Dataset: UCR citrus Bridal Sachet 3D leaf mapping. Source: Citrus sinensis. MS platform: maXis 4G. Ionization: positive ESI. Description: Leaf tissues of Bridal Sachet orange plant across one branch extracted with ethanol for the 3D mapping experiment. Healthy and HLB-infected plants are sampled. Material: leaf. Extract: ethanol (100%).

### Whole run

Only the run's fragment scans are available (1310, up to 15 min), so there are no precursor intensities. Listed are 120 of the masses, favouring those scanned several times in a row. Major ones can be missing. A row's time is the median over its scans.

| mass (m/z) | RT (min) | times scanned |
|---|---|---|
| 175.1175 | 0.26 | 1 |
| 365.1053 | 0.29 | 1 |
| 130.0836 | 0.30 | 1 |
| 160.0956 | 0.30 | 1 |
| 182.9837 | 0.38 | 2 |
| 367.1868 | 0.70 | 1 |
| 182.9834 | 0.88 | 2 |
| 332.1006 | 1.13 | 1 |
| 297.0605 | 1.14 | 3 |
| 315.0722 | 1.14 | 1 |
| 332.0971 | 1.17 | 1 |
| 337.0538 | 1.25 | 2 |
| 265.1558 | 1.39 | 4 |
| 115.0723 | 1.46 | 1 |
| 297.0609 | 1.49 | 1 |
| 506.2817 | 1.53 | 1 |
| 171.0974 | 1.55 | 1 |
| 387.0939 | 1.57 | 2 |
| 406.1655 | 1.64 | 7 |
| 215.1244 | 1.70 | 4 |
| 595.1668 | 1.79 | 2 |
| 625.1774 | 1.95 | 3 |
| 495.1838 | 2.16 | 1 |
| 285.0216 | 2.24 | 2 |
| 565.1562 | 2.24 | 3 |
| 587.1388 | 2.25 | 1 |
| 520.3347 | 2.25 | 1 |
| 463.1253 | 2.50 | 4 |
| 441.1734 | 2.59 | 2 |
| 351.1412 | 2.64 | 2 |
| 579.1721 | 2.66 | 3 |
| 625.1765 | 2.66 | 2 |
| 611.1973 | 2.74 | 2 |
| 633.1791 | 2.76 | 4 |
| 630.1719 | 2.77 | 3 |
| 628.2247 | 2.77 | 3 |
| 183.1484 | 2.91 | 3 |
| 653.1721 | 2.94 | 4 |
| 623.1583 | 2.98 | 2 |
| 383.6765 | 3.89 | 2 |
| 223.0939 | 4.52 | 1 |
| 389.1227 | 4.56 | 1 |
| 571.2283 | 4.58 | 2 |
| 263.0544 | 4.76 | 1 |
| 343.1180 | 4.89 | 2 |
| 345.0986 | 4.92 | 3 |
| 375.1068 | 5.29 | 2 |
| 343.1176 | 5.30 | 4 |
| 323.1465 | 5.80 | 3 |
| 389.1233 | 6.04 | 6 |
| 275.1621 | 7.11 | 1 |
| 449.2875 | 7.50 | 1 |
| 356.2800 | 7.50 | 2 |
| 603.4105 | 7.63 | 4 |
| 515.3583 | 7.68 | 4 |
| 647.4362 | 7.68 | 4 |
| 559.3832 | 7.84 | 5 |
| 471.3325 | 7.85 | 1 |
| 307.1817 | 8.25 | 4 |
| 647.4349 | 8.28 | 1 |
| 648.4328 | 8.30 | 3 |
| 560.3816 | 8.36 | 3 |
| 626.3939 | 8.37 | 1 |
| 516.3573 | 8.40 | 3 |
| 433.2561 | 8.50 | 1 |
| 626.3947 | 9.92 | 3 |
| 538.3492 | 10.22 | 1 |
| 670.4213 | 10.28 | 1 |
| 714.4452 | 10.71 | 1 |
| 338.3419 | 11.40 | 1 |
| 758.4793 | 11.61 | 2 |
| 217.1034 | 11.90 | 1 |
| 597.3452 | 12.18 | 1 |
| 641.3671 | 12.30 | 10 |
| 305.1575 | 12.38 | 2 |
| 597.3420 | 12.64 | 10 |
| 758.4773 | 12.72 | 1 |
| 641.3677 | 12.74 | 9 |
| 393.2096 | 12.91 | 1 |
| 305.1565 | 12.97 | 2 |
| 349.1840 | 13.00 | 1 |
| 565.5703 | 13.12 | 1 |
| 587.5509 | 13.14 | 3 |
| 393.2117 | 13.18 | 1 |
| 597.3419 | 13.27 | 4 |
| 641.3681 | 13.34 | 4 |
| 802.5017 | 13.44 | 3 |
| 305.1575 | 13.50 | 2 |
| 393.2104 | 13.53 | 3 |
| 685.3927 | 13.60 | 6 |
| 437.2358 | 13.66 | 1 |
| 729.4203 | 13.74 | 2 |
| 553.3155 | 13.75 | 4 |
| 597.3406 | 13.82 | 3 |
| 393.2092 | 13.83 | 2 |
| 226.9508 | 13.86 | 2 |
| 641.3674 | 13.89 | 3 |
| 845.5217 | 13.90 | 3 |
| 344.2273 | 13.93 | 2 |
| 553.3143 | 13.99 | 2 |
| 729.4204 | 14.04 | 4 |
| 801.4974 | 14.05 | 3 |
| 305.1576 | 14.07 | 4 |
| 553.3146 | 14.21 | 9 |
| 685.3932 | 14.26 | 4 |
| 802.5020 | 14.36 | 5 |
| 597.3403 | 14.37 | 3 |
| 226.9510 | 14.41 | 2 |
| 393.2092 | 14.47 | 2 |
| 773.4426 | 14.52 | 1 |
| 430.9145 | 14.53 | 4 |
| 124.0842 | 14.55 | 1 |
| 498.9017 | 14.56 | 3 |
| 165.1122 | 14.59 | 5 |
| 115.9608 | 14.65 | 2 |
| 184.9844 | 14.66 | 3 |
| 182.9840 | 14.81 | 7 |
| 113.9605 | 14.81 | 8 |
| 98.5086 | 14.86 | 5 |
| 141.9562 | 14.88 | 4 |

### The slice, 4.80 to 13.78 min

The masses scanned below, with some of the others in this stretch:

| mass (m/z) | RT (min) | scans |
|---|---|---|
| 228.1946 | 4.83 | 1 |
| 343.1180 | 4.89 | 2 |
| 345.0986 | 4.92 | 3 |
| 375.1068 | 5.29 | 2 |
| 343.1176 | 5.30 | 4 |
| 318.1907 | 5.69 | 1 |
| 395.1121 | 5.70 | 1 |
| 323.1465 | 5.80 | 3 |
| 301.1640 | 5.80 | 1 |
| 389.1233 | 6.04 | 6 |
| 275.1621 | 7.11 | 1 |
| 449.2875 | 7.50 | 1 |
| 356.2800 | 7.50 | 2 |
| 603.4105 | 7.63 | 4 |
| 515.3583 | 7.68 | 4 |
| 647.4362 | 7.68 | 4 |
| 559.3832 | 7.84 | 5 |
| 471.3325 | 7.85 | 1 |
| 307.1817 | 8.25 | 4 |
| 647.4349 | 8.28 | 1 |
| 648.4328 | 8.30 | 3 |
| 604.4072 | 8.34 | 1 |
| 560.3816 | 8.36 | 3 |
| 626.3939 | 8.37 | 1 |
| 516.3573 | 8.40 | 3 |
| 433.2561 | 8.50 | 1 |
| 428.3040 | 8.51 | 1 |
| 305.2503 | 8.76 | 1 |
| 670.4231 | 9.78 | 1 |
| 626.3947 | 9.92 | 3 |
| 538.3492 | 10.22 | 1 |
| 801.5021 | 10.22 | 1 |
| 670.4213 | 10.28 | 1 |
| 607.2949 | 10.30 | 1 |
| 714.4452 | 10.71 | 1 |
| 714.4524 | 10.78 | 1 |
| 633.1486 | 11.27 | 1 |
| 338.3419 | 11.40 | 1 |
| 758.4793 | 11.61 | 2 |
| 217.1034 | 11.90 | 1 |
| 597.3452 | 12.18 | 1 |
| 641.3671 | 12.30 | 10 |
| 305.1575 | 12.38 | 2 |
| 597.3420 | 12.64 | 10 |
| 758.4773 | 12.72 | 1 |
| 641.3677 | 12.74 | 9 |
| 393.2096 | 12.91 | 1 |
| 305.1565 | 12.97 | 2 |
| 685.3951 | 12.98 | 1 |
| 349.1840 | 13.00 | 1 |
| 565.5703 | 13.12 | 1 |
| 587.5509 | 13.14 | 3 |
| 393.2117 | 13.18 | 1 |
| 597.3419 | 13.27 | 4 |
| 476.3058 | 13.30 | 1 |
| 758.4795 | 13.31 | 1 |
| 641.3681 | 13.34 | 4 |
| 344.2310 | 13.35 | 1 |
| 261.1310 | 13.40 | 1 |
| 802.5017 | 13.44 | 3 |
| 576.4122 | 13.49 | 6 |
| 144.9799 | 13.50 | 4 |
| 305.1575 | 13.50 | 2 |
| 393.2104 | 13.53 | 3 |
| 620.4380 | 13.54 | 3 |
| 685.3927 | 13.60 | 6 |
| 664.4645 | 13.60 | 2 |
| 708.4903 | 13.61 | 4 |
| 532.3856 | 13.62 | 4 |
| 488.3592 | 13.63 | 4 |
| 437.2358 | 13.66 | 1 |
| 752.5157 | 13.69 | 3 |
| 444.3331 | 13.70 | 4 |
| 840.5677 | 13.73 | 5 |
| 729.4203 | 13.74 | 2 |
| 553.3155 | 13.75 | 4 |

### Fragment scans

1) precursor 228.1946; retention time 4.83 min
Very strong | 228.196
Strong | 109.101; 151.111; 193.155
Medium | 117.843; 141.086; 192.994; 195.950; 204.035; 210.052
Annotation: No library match. No confident formula. By mass alone: 109.101 C8H13+.

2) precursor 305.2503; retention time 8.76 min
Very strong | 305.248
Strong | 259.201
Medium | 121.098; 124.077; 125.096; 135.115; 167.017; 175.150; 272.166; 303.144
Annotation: The ion is C20H33O2+. This scan alone may not settle the call.

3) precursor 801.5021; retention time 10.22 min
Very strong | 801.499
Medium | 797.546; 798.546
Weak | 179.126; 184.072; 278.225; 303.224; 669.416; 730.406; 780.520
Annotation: The ion is C40H74NaO14+. Another ion of the same compound would help confirm this.

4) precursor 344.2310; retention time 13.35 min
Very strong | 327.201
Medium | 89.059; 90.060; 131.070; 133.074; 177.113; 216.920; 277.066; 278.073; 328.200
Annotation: [M+NH4]+ of C14H30O8, probably heptaethylene glycol, OCCOCCOCCOCCOCCOCCOCCO. This scan alone may not settle the call.
Peak formulas, by exact mass: 89.059 C4H9O2+ (piece *CCOCCO); 131.070 C6H11O3+; 177.113 C8H17O4+ (piece *CCOCCOCCOCCO); 327.201 C14H31O8+
Ranked candidates for C14H30O8 [M+NH4]+: heptaethylene glycol, OCCOCCOCCOCCOCCOCCOCCO, p=0.87; not listed, p=0.13

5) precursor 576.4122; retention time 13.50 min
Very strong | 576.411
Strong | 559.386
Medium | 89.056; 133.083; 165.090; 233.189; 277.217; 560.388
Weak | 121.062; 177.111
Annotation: [M+NH4]+ of C30H54O9, probably Anapoe-X-114, CC(C)(C)CC(C)(C)c1ccc(OCCOCCOCCOCCOCCOCCOCCOCCO)cc1.
Peak formulas, by exact mass: 165.090 C10H13O2+; 177.111 C8H17O4+ (piece *CCOCCOCCOCCO); 277.217 C18H29O2+ (piece *CCOCCOc1ccc(C(C)(C)CC(C)(C)C)cc1); 559.386 C30H55O9+; 576.411 precursor
Ranked candidates for C30H54O9 [M+NH4]+: Anapoe-X-114, CC(C)(C)CC(C)(C)c1ccc(OCCOCCOCCOCCOCCOCCOCCOCCO)cc1, p=0.75; CCCCCCCCc1ccc(OCCOCCOCCOCCOCCOCCOCCOCCO)cc1, p=0.04; not listed, p=0.21

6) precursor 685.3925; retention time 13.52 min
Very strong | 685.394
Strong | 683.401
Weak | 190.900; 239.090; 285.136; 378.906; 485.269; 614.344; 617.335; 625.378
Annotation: The ion is C34H62KO11+. Another ion of the same compound would help confirm this.

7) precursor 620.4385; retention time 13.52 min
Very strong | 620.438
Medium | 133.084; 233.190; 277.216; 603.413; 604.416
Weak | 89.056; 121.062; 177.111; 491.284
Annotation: Tentatively Igepal CA, CC(C)(C)CC(C)(C)c1ccc(OCCOCCOCCOCCOCCOCCOCCOCCOCCO)cc1 (C32H58O10, [M+NH4]+). Class: Benzene and substituted derivatives.
Peak formulas, by exact mass: 177.111 C8H17O4+; 277.216 C18H29O2+; 491.284 C24H43O10+; 603.413 C32H59O10+; 620.438 precursor
Ranked candidates for C32H58O10 [M+NH4]+: Igepal CA, CC(C)(C)CC(C)(C)c1ccc(OCCOCCOCCOCCOCCOCCOCCOCCOCCO)cc1, p=0.60; CCCCCCCCc1ccc(OCCOCCOCCOCCOCCOCCOCCOCCOCCO)cc1, p=0.13; not listed, p=0.27

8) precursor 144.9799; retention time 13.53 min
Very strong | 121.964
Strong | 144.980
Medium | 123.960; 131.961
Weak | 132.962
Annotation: Reads as inorganic or metal-containing ion. This scan alone may not settle the call.

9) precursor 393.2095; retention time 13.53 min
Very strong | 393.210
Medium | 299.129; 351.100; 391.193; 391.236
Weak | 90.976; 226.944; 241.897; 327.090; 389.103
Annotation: The ion is C16H34NaO9+. Another ion of the same compound would help confirm this.

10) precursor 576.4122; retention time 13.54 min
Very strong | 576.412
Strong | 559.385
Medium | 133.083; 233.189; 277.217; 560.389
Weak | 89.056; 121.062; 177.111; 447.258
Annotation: [M+NH4]+ of C30H54O9, probably Anapoe-X-114, CC(C)(C)CC(C)(C)c1ccc(OCCOCCOCCOCCOCCOCCOCCOCCO)cc1.
Peak formulas, by exact mass: 177.111 C8H17O4+ (piece *CCOCCOCCOCCO); 277.217 C18H29O2+ (piece *CCOCCOc1ccc(C(C)(C)CC(C)(C)C)cc1); 447.258 C22H39O9+ (piece *c1ccc(OCCOCCOCCOCCOCCOCCOCCOCCO)cc1); 559.385 C30H55O9+; 576.412 precursor
Ranked candidates for C30H54O9 [M+NH4]+: Anapoe-X-114, CC(C)(C)CC(C)(C)c1ccc(OCCOCCOCCOCCOCCOCCOCCOCCO)cc1, p=0.75; CCCCCCCCc1ccc(OCCOCCOCCOCCOCCOCCOCCOCCO)cc1, p=0.04; not listed, p=0.21

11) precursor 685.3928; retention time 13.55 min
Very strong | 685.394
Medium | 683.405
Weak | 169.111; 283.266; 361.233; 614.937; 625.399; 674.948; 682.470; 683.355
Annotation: The ion is C34H62KO11+. Another ion of the same compound would help confirm this.

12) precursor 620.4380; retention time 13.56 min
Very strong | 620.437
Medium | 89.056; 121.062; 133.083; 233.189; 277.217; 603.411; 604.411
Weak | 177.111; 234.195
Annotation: Tentatively Igepal CA, CC(C)(C)CC(C)(C)c1ccc(OCCOCCOCCOCCOCCOCCOCCOCCOCCO)cc1 (C32H58O10, [M+NH4]+). Class: Benzene and substituted derivatives.
Peak formulas, by exact mass: 177.111 C8H17O4+; 277.217 C18H29O2+; 603.411 C32H59O10+; 620.437 precursor
Ranked candidates for C32H58O10 [M+NH4]+: Igepal CA, CC(C)(C)CC(C)(C)c1ccc(OCCOCCOCCOCCOCCOCCOCCOCCOCCO)cc1, p=0.58; CCCCCCCCc1ccc(OCCOCCOCCOCCOCCOCCOCCOCCOCCO)cc1, p=0.13; not listed, p=0.29

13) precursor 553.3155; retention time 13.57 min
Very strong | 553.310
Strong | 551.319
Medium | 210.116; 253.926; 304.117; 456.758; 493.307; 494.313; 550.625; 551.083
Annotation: The ion is C28H50KO8+. Another ion of the same compound would help confirm this.

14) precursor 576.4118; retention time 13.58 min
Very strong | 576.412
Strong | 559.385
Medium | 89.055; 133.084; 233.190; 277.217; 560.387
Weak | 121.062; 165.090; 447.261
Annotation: [M+NH4]+ of C30H54O9, probably Anapoe-X-114, CC(C)(C)CC(C)(C)c1ccc(OCCOCCOCCOCCOCCOCCOCCOCCO)cc1.
Peak formulas, by exact mass: 165.090 C10H13O2+; 277.217 C18H29O2+ (piece *CCOCCOc1ccc(C(C)(C)CC(C)(C)C)cc1); 447.261 C22H39O9+ (piece *c1ccc(OCCOCCOCCOCCOCCOCCOCCOCCO)cc1); 559.385 C30H55O9+; 576.412 precursor
Ranked candidates for C30H54O9 [M+NH4]+: Anapoe-X-114, CC(C)(C)CC(C)(C)c1ccc(OCCOCCOCCOCCOCCOCCOCCOCCO)cc1, p=0.75; CCCCCCCCc1ccc(OCCOCCOCCOCCOCCOCCOCCOCCO)cc1, p=0.04; not listed, p=0.21

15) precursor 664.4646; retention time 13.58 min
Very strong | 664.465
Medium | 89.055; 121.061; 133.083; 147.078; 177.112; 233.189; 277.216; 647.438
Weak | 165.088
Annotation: Tentatively Oxtoxynol-10, CC(C)(C)CC(C)(C)c1ccc(OCCOCCOCCOCCOCCOCCOCCOCCOCCOCCO)cc1 (C34H62O11, [M+NH4]+).
Peak formulas, by exact mass: 177.112 C8H17O4+; 277.216 C18H29O2+; 647.438 C34H63O11+; 664.465 precursor
Ranked candidates for C34H62O11 [M+NH4]+: Oxtoxynol-10, CC(C)(C)CC(C)(C)c1ccc(OCCOCCOCCOCCOCCOCCOCCOCCOCCOCCO)cc1, p=0.59; CCCCCCCCc1ccc(OCCOCCOCCOCCOCCOCCOCCOCCOCCOCCO)cc1, p=0.10; CCCCCC(C)(C)c1ccc(OCCOCCOCCOCCOCCOCCOCCOCCOCCOCCO)cc1, p=0.04; not listed, p=0.27

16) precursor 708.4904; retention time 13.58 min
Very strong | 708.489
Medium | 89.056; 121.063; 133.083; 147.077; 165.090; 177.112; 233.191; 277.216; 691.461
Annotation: Tentatively Octoxynol-11, CC(C)(C)CC(C)(C)c1ccc(OCCOCCOCCOCCOCCOCCOCCOCCOCCOCCOCCO)cc1 (C36H66O12, [M+NH4]+).
Peak formulas, by exact mass: 165.090 C10H13O2+; 177.112 C8H17O4+; 277.216 C18H29O2+; 691.461 C36H67O12+; 708.489 precursor
Ranked candidates for C36H66O12 [M+NH4]+: Octoxynol-11, CC(C)(C)CC(C)(C)c1ccc(OCCOCCOCCOCCOCCOCCOCCOCCOCCOCCOCCO)cc1, p=0.50; CCCCCCCCc1ccc(OCCOCCOCCOCCOCCOCCOCCOCCOCCOCCOCCO)cc1, p=0.11; not listed, p=0.39

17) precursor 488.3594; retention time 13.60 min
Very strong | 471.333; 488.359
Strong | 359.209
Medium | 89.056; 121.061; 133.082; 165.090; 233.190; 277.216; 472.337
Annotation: [M+NH4]+ of C26H46O7, probably CC(C)(C)CC(C)(C)c1ccc(OCCOCCOCCOCCOCCOCCO)cc1. Class: Benzene and substituted derivatives.
Peak formulas, by exact mass: 165.090 C10H13O2+; 471.333 C26H47O7+; 488.359 precursor
Ranked candidates for C26H46O7 [M+NH4]+: CC(C)(C)CC(C)(C)c1ccc(OCCOCCOCCOCCOCCOCCO)cc1, p=0.76; not listed, p=0.24

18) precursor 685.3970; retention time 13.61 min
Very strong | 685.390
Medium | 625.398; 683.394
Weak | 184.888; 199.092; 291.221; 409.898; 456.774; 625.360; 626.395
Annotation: The ion is C34H62KO11+. Another ion of the same compound would help confirm this.

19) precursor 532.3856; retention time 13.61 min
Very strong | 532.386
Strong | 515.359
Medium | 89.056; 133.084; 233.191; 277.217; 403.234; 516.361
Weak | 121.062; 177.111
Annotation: [M+NH4]+ of C28H50O8, probably CC(C)(C)CC(C)(C)c1ccc(OCCOCCOCCOCCOCCOCCOCCO)cc1.
Peak formulas, by exact mass: 277.217 C18H29O2+ (piece *CCOCCOc1ccc(C(C)(C)CC(C)(C)C)cc1); 403.234 C20H35O8+ (piece *c1ccc(OCCOCCOCCOCCOCCOCCOCCO)cc1); 515.359 C28H51O8+; 532.386 precursor
Ranked candidates for C28H50O8 [M+NH4]+: CC(C)(C)CC(C)(C)c1ccc(OCCOCCOCCOCCOCCOCCOCCO)cc1, p=0.76; CCCCCC(C)(C)c1ccc(OCCOCCOCCOCCOCCOCCOCCO)cc1, p=0.04; not listed, p=0.20

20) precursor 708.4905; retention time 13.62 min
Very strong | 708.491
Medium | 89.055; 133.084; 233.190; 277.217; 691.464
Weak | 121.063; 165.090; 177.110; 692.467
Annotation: Tentatively Octoxynol-11, CC(C)(C)CC(C)(C)c1ccc(OCCOCCOCCOCCOCCOCCOCCOCCOCCOCCOCCO)cc1 (C36H66O12, [M+NH4]+).
Peak formulas, by exact mass: 165.090 C10H13O2+; 277.217 C18H29O2+; 691.464 C36H67O12+
Ranked candidates for C36H66O12 [M+NH4]+: Octoxynol-11, CC(C)(C)CC(C)(C)c1ccc(OCCOCCOCCOCCOCCOCCOCCOCCOCCOCCOCCO)cc1, p=0.50; CCCCCCCCc1ccc(OCCOCCOCCOCCOCCOCCOCCOCCOCCOCCOCCO)cc1, p=0.11; not listed, p=0.39

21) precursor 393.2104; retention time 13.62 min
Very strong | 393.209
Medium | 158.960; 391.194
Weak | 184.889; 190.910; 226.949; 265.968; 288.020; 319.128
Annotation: Tentative composition C16H34NaO9+. Another ion of the same compound would help confirm this.

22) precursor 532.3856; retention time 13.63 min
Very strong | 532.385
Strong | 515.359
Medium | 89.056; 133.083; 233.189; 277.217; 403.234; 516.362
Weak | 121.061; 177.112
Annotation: [M+NH4]+ of C28H50O8, probably CC(C)(C)CC(C)(C)c1ccc(OCCOCCOCCOCCOCCOCCOCCO)cc1. Class: Benzene and substituted derivatives.
Peak formulas, by exact mass: 277.217 C18H29O2+ (piece *CCOCCOc1ccc(C(C)(C)CC(C)(C)C)cc1); 403.234 C20H35O8+ (piece *c1ccc(OCCOCCOCCOCCOCCOCCOCCO)cc1); 515.359 C28H51O8+; 532.385 precursor
Ranked candidates for C28H50O8 [M+NH4]+: CC(C)(C)CC(C)(C)c1ccc(OCCOCCOCCOCCOCCOCCOCCO)cc1, p=0.76; CCCCCC(C)(C)c1ccc(OCCOCCOCCOCCOCCOCCOCCO)cc1, p=0.04; not listed, p=0.20

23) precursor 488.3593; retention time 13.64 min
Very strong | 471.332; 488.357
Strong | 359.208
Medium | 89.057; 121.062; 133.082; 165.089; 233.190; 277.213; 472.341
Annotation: [M+NH4]+ of C26H46O7, probably CC(C)(C)CC(C)(C)c1ccc(OCCOCCOCCOCCOCCOCCO)cc1.
Peak formulas, by exact mass: 165.089 C10H13O2+; 359.208 C18H31O7+ (piece *c1ccc(OCCOCCOCCOCCOCCOCCO)cc1); 471.332 C26H47O7+; 488.357 precursor
Ranked candidates for C26H46O7 [M+NH4]+: CC(C)(C)CC(C)(C)c1ccc(OCCOCCOCCOCCOCCOCCO)cc1, p=0.76; not listed, p=0.24

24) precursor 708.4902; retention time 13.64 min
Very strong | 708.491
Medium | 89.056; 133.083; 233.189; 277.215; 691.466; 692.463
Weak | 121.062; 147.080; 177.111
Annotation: The ion is C36H70NO12+.
Peak formulas, by exact mass: 147.080 C10H11O+; 177.111 C8H17O4+; 277.215 C18H29O2+; 691.466 C36H67O12+

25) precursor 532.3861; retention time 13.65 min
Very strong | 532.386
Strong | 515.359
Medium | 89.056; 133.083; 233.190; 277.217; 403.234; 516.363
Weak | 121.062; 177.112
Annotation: [M+NH4]+ of C28H50O8, probably CC(C)(C)CC(C)(C)c1ccc(OCCOCCOCCOCCOCCOCCOCCO)cc1.
Peak formulas, by exact mass: 277.217 C18H29O2+ (piece *CCOCCOc1ccc(C(C)(C)CC(C)(C)C)cc1); 403.234 C20H35O8+ (piece *c1ccc(OCCOCCOCCOCCOCCOCCOCCO)cc1); 515.359 C28H51O8+; 532.386 precursor
Ranked candidates for C28H50O8 [M+NH4]+: CC(C)(C)CC(C)(C)c1ccc(OCCOCCOCCOCCOCCOCCOCCO)cc1, p=0.76; CCCCCC(C)(C)c1ccc(OCCOCCOCCOCCOCCOCCOCCO)cc1, p=0.04; not listed, p=0.20

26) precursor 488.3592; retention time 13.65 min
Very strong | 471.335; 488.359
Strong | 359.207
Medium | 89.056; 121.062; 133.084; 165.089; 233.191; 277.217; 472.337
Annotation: The ion is C26H50NO7+. This scan alone may not settle the call.

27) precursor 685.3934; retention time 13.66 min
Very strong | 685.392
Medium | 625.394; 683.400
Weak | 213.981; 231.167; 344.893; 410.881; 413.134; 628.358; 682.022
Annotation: The ion is C34H62KO11+. Another ion of the same compound would help confirm this.

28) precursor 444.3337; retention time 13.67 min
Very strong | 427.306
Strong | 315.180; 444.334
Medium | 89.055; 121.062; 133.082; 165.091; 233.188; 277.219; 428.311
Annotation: [M+NH4]+ of C24H42O6, probably CC(C)(C)CC(C)(C)c1ccc(OCCOCCOCCOCCOCCO)cc1.
Peak formulas, by exact mass: 165.091 C10H13O2+; 315.180 C16H27O6+ (piece *c1ccc(OCCOCCOCCOCCOCCO)cc1); 427.306 C24H43O6+; 444.334 precursor
Ranked candidates for C24H42O6 [M+NH4]+: CC(C)(C)CC(C)(C)c1ccc(OCCOCCOCCOCCOCCO)cc1, p=0.73; CCCCCC(C)(C)c1ccc(OCCOCCOCCOCCOCCO)cc1, p=0.05; not listed, p=0.22

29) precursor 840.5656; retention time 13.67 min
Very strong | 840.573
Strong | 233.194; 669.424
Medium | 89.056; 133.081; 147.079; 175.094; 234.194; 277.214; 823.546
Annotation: The ion is C42H82NO15+. This scan alone may not settle the call.

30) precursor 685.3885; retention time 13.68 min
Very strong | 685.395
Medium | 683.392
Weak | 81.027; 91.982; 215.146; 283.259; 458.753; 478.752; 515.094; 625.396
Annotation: The ion is C34H62KO11+. Another ion of the same compound would help confirm this.

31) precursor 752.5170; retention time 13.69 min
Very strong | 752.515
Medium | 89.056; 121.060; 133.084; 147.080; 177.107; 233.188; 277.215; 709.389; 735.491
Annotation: The ion is C38H74NO13+. This scan alone may not settle the call.

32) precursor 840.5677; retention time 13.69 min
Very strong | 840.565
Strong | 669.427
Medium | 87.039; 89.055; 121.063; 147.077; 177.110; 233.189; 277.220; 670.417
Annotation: The ion is C42H82NO15+. This scan alone may not settle the call.

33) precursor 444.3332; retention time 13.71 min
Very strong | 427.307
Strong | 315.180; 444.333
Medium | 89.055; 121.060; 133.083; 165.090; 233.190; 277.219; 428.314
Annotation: [M+NH4]+ of C24H42O6, probably CC(C)(C)CC(C)(C)c1ccc(OCCOCCOCCOCCOCCO)cc1.
Peak formulas, by exact mass: 165.090 C10H13O2+; 315.180 C16H27O6+ (piece *c1ccc(OCCOCCOCCOCCOCCO)cc1); 427.307 C24H43O6+; 444.333 precursor
Ranked candidates for C24H42O6 [M+NH4]+: CC(C)(C)CC(C)(C)c1ccc(OCCOCCOCCOCCOCCO)cc1, p=0.73; CCCCCC(C)(C)c1ccc(OCCOCCOCCOCCOCCO)cc1, p=0.05; not listed, p=0.22

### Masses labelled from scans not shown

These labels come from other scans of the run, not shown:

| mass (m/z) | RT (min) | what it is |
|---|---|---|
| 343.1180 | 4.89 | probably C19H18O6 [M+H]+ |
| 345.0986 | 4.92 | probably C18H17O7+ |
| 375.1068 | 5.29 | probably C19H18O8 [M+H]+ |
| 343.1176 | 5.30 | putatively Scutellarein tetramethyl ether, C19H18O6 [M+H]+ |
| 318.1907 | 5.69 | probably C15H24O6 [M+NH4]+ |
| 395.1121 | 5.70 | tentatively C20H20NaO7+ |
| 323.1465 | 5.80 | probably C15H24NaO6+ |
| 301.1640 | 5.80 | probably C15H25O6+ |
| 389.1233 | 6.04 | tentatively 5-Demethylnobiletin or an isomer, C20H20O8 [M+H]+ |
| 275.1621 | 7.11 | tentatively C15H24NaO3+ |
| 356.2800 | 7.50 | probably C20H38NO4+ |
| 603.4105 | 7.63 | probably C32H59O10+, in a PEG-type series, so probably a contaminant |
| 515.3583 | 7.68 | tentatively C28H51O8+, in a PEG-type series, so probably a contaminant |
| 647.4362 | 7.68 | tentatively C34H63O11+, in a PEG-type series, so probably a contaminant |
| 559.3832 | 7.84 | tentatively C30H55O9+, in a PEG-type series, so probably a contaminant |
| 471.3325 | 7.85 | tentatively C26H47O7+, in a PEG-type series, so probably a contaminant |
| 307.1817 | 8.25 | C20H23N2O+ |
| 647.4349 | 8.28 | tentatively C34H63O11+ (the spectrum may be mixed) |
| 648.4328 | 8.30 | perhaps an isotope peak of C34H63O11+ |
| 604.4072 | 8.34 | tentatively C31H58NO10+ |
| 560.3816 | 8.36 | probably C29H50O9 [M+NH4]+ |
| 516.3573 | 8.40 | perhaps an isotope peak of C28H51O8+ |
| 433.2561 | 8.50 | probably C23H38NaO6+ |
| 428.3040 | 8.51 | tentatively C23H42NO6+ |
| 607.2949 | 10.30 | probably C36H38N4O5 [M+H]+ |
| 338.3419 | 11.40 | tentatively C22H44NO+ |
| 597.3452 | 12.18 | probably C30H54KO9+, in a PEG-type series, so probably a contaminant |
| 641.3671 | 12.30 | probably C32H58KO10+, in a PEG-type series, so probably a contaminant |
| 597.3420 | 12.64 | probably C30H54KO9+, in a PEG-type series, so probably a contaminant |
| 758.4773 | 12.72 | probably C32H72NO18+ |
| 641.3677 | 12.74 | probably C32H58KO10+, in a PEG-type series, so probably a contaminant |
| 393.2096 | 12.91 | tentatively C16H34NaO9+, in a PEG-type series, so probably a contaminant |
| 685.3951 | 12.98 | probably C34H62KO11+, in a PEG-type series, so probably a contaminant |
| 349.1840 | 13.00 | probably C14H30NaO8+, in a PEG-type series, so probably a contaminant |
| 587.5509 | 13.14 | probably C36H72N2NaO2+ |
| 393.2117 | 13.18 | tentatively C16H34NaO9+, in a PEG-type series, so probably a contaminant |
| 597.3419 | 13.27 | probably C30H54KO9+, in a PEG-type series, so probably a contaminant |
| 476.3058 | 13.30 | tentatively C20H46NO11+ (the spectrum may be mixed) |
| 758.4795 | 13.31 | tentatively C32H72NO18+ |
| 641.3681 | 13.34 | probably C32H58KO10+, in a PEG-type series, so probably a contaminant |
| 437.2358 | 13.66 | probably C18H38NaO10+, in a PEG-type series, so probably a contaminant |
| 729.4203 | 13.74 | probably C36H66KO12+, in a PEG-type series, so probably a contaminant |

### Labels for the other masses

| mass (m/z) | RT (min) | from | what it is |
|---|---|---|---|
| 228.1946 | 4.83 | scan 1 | no label |
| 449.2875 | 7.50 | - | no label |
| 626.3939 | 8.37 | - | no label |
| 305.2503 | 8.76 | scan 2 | probably C20H33O2+ |
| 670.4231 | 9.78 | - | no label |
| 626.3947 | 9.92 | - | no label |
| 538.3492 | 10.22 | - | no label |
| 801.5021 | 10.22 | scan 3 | probably C40H74NaO14+ |
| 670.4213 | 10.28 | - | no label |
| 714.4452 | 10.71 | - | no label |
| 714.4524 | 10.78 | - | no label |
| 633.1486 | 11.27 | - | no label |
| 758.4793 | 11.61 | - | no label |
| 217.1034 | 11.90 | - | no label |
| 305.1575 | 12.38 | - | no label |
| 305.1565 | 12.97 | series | likely an ethoxylated polymer, in a series 44.026 Da apart in neutral mass |
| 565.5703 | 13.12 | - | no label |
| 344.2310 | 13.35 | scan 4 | likely heptaethylene glycol, C14H30O8 [M+NH4]+, usually a lab contaminant |
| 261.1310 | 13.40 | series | likely an ethoxylated polymer, in a series 44.026 Da apart in neutral mass |
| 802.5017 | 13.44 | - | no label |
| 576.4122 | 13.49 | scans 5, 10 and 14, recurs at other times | likely Anapoe-X-114, C30H54O9 [M+NH4]+, usually a lab contaminant (perhaps background, or a peak's tail) |
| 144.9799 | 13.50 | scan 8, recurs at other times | probably an inorganic or metal-containing ion (perhaps background, or a peak's tail) |
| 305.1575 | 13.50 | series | likely an ethoxylated polymer, in a series 44.026 Da apart in neutral mass |
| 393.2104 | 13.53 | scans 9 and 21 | probably C16H34NaO9+, in a PEG-type series, so probably a contaminant |
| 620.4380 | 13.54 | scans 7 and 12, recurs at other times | tentatively Igepal CA, C32H58O10 [M+NH4]+, usually a lab contaminant (perhaps background, or a peak's tail) |
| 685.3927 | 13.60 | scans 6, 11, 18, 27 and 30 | probably C34H62KO11+, in a PEG-type series, so probably a contaminant |
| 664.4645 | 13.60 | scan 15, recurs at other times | tentatively Oxtoxynol-10, C34H62O11 [M+NH4]+, usually a lab contaminant (perhaps background, or a peak's tail) |
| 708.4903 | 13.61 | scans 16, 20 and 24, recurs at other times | tentatively Octoxynol-11, C36H66O12 [M+NH4]+, usually a lab contaminant (perhaps background, or a peak's tail) |
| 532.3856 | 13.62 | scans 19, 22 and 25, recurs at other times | likely CC(C)(C)CC(C)(C)c1ccc(OCCOCCOCCOCCOCCOCCOCCO)cc1, C28H50O8 [M+NH4]+, usually a lab contaminant (perhaps background, or a peak's tail) |
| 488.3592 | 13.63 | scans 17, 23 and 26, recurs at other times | likely CC(C)(C)CC(C)(C)c1ccc(OCCOCCOCCOCCOCCOCCO)cc1, C26H46O7 [M+NH4]+, usually a lab contaminant (perhaps background, or a peak's tail) |
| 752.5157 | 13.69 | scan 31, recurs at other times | probably C38H74NO13+ (perhaps background, or a peak's tail) |
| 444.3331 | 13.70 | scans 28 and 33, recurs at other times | likely CC(C)(C)CC(C)(C)c1ccc(OCCOCCOCCOCCOCCO)cc1, C24H42O6 [M+NH4]+, usually a lab contaminant (perhaps background, or a peak's tail) |
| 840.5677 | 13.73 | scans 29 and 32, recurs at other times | probably C42H82NO15+ (perhaps background, or a peak's tail) |
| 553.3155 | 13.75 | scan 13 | probably C28H50KO8+, in a PEG-type series, so probably a contaminant |